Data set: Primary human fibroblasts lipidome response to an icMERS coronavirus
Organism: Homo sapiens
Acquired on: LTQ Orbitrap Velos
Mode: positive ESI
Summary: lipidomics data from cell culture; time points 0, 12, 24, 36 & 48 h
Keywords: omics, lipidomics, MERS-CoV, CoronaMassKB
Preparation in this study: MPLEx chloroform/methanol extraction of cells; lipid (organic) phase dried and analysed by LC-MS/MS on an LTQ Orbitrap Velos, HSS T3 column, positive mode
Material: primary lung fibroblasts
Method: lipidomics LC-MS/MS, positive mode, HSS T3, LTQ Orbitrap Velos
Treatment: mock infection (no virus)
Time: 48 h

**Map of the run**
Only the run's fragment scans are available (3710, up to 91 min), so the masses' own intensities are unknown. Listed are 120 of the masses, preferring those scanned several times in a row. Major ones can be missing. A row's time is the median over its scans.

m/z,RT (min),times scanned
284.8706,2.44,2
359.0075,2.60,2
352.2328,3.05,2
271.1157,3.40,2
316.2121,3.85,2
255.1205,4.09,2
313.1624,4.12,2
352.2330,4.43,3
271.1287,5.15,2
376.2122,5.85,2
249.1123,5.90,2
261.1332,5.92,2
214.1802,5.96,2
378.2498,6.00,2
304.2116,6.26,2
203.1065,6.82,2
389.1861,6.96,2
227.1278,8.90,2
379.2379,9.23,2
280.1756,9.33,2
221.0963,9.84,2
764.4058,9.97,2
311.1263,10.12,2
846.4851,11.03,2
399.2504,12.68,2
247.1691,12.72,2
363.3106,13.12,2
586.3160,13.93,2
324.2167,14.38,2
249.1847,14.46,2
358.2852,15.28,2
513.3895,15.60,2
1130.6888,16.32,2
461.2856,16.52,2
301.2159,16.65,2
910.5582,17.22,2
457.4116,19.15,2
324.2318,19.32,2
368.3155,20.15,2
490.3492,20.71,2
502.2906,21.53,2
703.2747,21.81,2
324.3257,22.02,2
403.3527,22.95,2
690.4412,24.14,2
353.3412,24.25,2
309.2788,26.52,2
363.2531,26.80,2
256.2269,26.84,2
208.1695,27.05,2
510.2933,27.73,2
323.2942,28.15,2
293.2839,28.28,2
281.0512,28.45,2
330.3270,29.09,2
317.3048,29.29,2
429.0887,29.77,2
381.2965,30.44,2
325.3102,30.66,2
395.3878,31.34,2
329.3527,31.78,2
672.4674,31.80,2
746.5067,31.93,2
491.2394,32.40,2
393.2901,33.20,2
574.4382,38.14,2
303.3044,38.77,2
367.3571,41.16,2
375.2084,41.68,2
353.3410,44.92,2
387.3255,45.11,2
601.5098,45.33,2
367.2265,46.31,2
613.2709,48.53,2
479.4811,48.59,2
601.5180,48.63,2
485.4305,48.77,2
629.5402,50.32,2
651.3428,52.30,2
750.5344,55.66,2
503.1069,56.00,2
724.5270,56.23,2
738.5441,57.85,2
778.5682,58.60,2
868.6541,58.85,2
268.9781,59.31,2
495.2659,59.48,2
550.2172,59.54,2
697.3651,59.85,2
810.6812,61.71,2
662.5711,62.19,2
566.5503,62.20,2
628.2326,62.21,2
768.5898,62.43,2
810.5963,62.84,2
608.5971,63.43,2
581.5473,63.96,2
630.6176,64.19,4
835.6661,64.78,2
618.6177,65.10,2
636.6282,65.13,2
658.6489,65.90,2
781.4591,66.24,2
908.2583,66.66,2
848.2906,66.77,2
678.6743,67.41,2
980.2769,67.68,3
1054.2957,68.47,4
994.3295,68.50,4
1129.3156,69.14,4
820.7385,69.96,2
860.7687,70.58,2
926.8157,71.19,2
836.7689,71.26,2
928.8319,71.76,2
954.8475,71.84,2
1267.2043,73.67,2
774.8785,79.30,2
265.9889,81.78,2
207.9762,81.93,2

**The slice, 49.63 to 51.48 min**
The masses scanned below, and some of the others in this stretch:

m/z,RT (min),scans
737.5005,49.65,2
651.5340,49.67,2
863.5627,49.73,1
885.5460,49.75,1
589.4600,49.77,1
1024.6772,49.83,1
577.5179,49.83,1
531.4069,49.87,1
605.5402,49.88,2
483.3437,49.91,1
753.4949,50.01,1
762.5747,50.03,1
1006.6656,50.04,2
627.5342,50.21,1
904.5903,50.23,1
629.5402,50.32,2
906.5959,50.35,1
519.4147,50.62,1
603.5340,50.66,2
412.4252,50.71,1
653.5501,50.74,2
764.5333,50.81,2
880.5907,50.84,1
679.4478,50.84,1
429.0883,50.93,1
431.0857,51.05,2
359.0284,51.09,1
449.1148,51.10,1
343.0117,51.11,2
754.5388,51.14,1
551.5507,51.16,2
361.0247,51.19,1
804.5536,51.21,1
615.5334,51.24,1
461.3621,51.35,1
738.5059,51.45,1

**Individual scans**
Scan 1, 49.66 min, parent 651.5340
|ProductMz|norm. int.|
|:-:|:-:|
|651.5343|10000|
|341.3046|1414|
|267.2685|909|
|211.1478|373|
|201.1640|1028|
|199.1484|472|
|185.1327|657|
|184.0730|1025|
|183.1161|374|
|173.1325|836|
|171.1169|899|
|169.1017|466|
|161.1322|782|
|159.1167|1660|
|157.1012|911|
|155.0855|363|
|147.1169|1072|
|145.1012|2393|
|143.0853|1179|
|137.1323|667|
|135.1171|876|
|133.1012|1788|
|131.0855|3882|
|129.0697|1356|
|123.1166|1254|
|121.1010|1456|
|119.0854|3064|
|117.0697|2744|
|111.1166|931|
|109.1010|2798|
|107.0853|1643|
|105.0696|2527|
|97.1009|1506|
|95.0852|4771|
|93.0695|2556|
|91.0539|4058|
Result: Ion C43H71O4+, likely [M+H-H2O]+ of C43H72O5; structure open. Estimated probability 0.95. Class: Glycerolipids.
Assigned peaks: m/z 651.5343 C43H71O4+ precursor; m/z 341.3046 C21H41O3+; m/z 267.2685 C18H35O+; m/z 211.1478 C16H19+; m/z 201.1640 C15H21+; m/z 199.1484 C15H19+; m/z 185.1327 C14H17+; m/z 183.1161 C14H15+; m/z 173.1325 C13H17+; m/z 171.1169 C13H15+; m/z 169.1017 C13H13+; m/z 161.1322 C12H17+; m/z 159.1167 C12H15+; m/z 157.1012 C12H13+; m/z 155.0855 C12H11+; m/z 147.1169 C11H15+; m/z 145.1012 C11H13+; m/z 143.0853 C11H11+; m/z 137.1323 C10H17+; m/z 135.1171 C10H15+; m/z 133.1012 C10H13+; m/z 131.0855 C10H11+; m/z 129.0697 C10H9+; m/z 123.1166 C9H15+; m/z 121.1010 C9H13+; m/z 119.0854 C9H11+; m/z 117.0697 C9H9+; m/z 111.1166 C8H15+; m/z 109.1010 C8H13+; m/z 107.0853 C8H11+; m/z 105.0696 C8H9+; m/z 97.1009 C7H13+; m/z 95.0852 C7H11+; m/z 93.0695 C7H9+; m/z 91.0539 C7H7+

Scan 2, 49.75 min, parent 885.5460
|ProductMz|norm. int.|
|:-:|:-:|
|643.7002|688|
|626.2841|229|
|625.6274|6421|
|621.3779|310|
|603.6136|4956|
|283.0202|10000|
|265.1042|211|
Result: Ion C45H83NaO13P+, likely [M+Na]+ of C45H83O13P; structure open. Estimated probability 0.81. Class: Glycerophospholipids. A better scan would help confirm this.

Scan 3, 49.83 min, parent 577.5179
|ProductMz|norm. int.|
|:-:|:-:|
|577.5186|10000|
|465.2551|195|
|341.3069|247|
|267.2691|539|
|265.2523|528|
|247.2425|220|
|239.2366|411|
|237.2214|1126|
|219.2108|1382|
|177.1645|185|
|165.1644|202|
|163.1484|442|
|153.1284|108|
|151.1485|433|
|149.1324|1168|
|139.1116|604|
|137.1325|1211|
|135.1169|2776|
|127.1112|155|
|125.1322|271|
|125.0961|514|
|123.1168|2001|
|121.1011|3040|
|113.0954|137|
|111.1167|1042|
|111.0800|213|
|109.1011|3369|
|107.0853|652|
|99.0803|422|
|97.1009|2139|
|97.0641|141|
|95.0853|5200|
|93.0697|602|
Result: The ion is C37H69O4+. Estimated probability 1.00. Class: Glycerolipids.
Assigned peaks: m/z 577.5186 C37H69O4+ precursor; m/z 267.2691 C18H35O+; m/z 265.2523 C18H33O+; m/z 247.2425 C18H31+; m/z 239.2366 C16H31O+; m/z 237.2214 C16H29O+; m/z 219.2108 C16H27+; m/z 163.1484 C12H19+; m/z 151.1485 C11H19+; m/z 149.1324 C11H17+; m/z 139.1116 C9H15O+; m/z 137.1325 C10H17+; m/z 135.1169 C10H15+; m/z 125.1322 C9H17+; m/z 125.0961 C8H13O+; m/z 123.1168 C9H15+; m/z 121.1011 C9H13+; m/z 111.1167 C8H15+; m/z 111.0800 C7H11O+; m/z 109.1011 C8H13+; m/z 107.0853 C8H11+; m/z 99.0803 C6H11O+; m/z 97.1009 C7H13+; m/z 95.0853 C7H11+; m/z 93.0697 C7H9+

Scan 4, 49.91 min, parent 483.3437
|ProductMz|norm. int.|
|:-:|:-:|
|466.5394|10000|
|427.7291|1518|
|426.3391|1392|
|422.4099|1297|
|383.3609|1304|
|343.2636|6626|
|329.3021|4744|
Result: The ion is C29H48NaO4+. This ion alone may not settle the call.

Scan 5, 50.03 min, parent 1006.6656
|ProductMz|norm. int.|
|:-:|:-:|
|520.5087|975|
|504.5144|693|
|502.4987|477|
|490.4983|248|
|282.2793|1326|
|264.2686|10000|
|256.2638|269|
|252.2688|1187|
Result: Ion C52H96NO17+, likely [M+H-H2O]+ of C52H97NO18; structure open. Estimated probability 0.98.
Assigned peaks: m/z 504.5144 C34H66NO+; m/z 502.4987 C34H64NO+; m/z 282.2793 C18H36NO+; m/z 264.2686 C18H34N+; m/z 252.2688 C17H34N+
Candidates for C52H97NO18 [M+H-H2O]+, with the chance of each: CCCCCCCCCCCCCC=CC(O)C(COC1OC(CO)C(OC2OC(CO)C(OC3OC(CO)C(O)C(O)C3O)C(O)C2O)C(O)C1O)NC(=O)CCCCCCCCCCCCCCC 24%; iGb3Cer d18:1/16:0, CCCCCCCCCCCCCC=CC(O)C(COC1OC(CO)C(OC2OC(CO)C(O)C(OC3OC(CO)C(O)C(O)C3O)C2O)C(O)C1O)NC(=O)CCCCCCCCCCCCCCC 6%; CCCCCCCCCCCCCC=CC(O)C(COC1OC(COC2OC(COC3OC(CO)C(O)C(O)C3O)C(O)C(O)C2O)C(O)C(O)C1O)NC(=O)CCCCCCCCCCCCCCC 4%; none of these 66%

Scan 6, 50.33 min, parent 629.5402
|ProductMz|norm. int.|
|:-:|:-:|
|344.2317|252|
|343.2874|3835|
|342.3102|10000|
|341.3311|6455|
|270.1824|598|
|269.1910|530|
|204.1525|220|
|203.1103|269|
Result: Best ion formula, uncertain: C41H71O4+. What was isolated is the M+2 isotope of that ion.

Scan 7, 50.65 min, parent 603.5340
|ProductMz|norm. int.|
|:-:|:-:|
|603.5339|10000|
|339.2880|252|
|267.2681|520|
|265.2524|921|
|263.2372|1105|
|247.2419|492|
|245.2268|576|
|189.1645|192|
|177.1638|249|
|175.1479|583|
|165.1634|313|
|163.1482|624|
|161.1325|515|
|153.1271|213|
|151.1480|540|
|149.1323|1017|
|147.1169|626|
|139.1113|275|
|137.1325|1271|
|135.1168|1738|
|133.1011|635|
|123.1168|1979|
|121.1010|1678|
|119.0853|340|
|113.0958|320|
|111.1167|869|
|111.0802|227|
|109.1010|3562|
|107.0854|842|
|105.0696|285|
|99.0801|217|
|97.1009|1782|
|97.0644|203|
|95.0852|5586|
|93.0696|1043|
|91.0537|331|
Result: Ion C39H71O4+, likely [M+H-H2O]+ of C39H72O5; structure open. Estimated probability 0.92. Class: Glycerolipids.
Assigned peaks: m/z 603.5339 C39H71O4+ precursor; m/z 339.2880 C21H39O3+; m/z 267.2681 C18H35O+; m/z 265.2524 C18H33O+; m/z 263.2372 C18H31O+; m/z 247.2419 C18H31+; m/z 245.2268 C18H29+; m/z 177.1638 C13H21+; m/z 175.1479 C13H19+; m/z 165.1634 C12H21+; m/z 163.1482 C12H19+; m/z 161.1325 C12H17+; m/z 151.1480 C11H19+; m/z 149.1323 C11H17+; m/z 147.1169 C11H15+; m/z 139.1113 C9H15O+; m/z 137.1325 C10H17+; m/z 135.1168 C10H15+; m/z 133.1011 C10H13+; m/z 123.1168 C9H15+; m/z 121.1010 C9H13+; m/z 119.0853 C9H11+; m/z 113.0958 C7H13O+; m/z 111.1167 C8H15+; m/z 111.0802 C7H11O+; m/z 109.1010 C8H13+; m/z 107.0854 C8H11+; m/z 105.0696 C8H9+; m/z 97.1009 C7H13+; m/z 95.0852 C7H11+; m/z 93.0696 C7H9+; m/z 91.0537 C7H7+

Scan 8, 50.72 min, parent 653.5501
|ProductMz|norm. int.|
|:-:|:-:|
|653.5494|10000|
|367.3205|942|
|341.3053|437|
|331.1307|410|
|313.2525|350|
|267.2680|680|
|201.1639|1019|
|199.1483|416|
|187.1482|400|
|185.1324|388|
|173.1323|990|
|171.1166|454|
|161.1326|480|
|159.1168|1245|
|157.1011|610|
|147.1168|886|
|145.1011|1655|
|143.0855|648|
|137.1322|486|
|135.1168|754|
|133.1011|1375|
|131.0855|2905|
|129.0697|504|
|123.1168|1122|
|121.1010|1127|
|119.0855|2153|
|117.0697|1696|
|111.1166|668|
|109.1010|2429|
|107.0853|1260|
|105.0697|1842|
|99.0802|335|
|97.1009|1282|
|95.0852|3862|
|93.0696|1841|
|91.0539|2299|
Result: The ion is C43H73O4+. Estimated probability 0.98. Class: Glycerolipids.
Assigned peaks: m/z 653.5494 C43H73O4+ precursor; m/z 367.3205 C23H43O3+; m/z 341.3053 C21H41O3+; m/z 313.2525 C22H33O+; m/z 267.2680 C18H35O+; m/z 201.1639 C15H21+; m/z 199.1483 C15H19+; m/z 187.1482 C14H19+; m/z 185.1324 C14H17+; m/z 173.1323 C13H17+; m/z 171.1166 C13H15+; m/z 161.1326 C12H17+; m/z 159.1168 C12H15+; m/z 157.1011 C12H13+; m/z 147.1168 C11H15+; m/z 145.1011 C11H13+; m/z 143.0855 C11H11+; m/z 137.1322 C10H17+; m/z 135.1168 C10H15+; m/z 133.1011 C10H13+; m/z 131.0855 C10H11+; m/z 129.0697 C10H9+; m/z 123.1168 C9H15+; m/z 121.1010 C9H13+; m/z 119.0855 C9H11+; m/z 117.0697 C9H9+; m/z 111.1166 C8H15+; m/z 109.1010 C8H13+; m/z 107.0853 C8H11+; m/z 105.0697 C8H9+; m/z 99.0802 C6H11O+; m/z 97.1009 C7H13+; m/z 95.0852 C7H11+; m/z 93.0696 C7H9+; m/z 91.0539 C7H7+

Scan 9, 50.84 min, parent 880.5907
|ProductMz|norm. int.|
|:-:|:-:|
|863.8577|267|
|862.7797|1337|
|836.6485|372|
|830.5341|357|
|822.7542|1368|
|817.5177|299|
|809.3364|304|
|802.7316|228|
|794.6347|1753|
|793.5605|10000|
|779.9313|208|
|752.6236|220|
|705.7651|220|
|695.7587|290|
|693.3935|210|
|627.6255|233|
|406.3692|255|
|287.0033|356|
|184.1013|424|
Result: Tentatively the lipid PI 36:2 (C45H83O13P, [M+NH4]+). Estimated probability 0.58.
Assigned peaks: m/z 793.5605 C42H82O11P+

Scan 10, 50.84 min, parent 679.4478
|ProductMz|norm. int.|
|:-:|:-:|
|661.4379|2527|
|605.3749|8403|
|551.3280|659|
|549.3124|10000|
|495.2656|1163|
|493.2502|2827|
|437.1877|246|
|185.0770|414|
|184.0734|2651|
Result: Losses from the precursor: H2O to 661.4379. Ranked ion formulas (unconfirmed): C32H63N4O11+ 0.19.

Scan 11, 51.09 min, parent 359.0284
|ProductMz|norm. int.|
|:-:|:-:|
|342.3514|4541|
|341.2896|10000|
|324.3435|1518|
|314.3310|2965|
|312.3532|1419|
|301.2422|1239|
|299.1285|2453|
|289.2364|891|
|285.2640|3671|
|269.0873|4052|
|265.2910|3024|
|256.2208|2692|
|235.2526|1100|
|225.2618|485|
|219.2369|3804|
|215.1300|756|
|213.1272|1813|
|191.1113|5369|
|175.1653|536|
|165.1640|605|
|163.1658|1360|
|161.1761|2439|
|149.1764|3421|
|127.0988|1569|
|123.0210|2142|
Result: No confident match or formula.

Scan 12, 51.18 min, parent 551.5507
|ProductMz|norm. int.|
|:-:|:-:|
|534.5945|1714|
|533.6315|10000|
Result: The ion is C35H71N2O2+. A better scan would help confirm this. Some main peaks are unassigned, so the spectrum may be mixed.

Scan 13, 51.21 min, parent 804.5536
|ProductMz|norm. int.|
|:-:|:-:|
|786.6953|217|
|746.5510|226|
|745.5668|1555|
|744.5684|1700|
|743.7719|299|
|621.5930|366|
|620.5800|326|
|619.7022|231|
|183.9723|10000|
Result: Best ion formula, uncertain: C46H79NO8P+. A better scan would help confirm this. Some main peaks are unassigned, so the spectrum may be mixed.

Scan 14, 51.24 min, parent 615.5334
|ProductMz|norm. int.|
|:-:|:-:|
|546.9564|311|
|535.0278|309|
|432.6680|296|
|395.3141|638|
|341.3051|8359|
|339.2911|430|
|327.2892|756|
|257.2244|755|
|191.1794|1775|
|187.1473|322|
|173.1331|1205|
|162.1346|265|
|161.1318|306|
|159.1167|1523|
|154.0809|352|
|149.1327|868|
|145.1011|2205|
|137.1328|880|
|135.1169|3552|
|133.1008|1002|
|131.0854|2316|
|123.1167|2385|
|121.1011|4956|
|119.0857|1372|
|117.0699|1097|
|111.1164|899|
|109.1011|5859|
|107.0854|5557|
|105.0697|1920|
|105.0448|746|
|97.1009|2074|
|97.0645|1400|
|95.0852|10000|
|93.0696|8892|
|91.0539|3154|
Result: Best ion formula, uncertain: C40H71O4+. Estimated probability 0.87.
Assigned peaks: m/z 395.3141 C24H43O4+; m/z 341.3051 C21H41O3+; m/z 327.2892 C20H39O3+; m/z 191.1794 C14H23+; m/z 173.1331 C13H17+; m/z 159.1167 C12H15+; m/z 149.1327 C11H17+; m/z 145.1011 C11H13+; m/z 137.1328 C10H17+; m/z 135.1169 C10H15+; m/z 133.1008 C10H13+; m/z 131.0854 C10H11+; m/z 123.1167 C9H15+; m/z 121.1011 C9H13+; m/z 119.0857 C9H11+; m/z 117.0699 C9H9+; m/z 111.1164 C8H15+; m/z 109.1011 C8H13+; m/z 107.0854 C8H11+; m/z 105.0697 C8H9+; m/z 97.1009 C7H13+; m/z 97.0645 C6H9O+; m/z 95.0852 C7H11+; m/z 93.0696 C7H9+; m/z 91.0539 C7H7+

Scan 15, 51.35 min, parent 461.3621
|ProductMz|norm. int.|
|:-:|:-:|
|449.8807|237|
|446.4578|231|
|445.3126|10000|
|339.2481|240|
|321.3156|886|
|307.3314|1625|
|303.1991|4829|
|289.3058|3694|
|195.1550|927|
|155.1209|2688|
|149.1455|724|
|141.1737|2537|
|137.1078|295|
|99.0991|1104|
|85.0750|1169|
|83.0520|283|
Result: Best ion formula, uncertain: C29H49O4+. A better scan would help confirm this. Some main peaks are unassigned, so the spectrum may be mixed.

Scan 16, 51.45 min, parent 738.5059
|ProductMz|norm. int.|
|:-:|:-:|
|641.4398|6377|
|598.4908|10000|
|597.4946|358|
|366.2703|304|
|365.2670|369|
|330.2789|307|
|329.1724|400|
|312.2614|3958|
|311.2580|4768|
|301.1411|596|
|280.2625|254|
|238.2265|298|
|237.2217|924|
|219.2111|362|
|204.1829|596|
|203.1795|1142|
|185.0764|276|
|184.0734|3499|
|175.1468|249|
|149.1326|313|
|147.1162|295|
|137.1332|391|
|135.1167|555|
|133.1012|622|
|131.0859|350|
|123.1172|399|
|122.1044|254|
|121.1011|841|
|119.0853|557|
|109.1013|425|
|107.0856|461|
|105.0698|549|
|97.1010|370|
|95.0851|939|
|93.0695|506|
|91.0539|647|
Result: The ion is C41H73NO8P+.

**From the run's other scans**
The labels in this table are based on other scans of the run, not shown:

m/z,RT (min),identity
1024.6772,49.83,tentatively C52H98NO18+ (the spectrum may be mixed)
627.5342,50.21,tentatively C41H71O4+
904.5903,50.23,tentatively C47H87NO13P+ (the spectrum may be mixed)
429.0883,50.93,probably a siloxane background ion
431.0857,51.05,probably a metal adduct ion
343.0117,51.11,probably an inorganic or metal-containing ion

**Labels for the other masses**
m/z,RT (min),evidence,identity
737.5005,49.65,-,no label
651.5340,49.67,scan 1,probably C43H72O5 [M+H-H2O]+
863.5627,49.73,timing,probably [M+H]+ of the molecule that gives 885.5460 (C45H83O13P)
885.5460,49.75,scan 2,probably C45H83O13P [M+Na]+
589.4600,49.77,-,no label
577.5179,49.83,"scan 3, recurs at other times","C37H69O4+ (perhaps background, or a peak's tail)"
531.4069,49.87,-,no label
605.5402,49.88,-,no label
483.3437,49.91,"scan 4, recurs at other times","probably C29H48NaO4+ (perhaps background, or a peak's tail)"
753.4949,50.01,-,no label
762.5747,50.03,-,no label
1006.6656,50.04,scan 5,probably C52H97NO18 [M+H-H2O]+
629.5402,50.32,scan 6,perhaps an isotope peak of C41H71O4+
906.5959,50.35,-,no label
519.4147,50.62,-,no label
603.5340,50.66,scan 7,probably C39H72O5 [M+H-H2O]+
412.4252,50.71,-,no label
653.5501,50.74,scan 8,C43H73O4+
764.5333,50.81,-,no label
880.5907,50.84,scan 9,"tentatively PI 36:2, C45H83O13P [M+NH4]+"
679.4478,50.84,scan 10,no label
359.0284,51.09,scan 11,no label
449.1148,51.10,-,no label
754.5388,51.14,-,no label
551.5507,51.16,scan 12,probably C35H71N2O2+ (the spectrum may be mixed)
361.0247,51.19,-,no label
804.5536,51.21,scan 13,tentatively C46H79NO8P+ (the spectrum may be mixed)
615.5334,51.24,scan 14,tentatively C40H71O4+
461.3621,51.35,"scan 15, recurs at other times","tentatively C29H49O4+ (the spectrum may be mixed) (perhaps background, or a peak's tail)"
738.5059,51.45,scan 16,probably C41H73NO8P+

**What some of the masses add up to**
- At 49.75 min, 2 masses probably come from one molecule, C45H83O13P: 885.5460 [M+Na]+ and 863.5627 [M+H]+.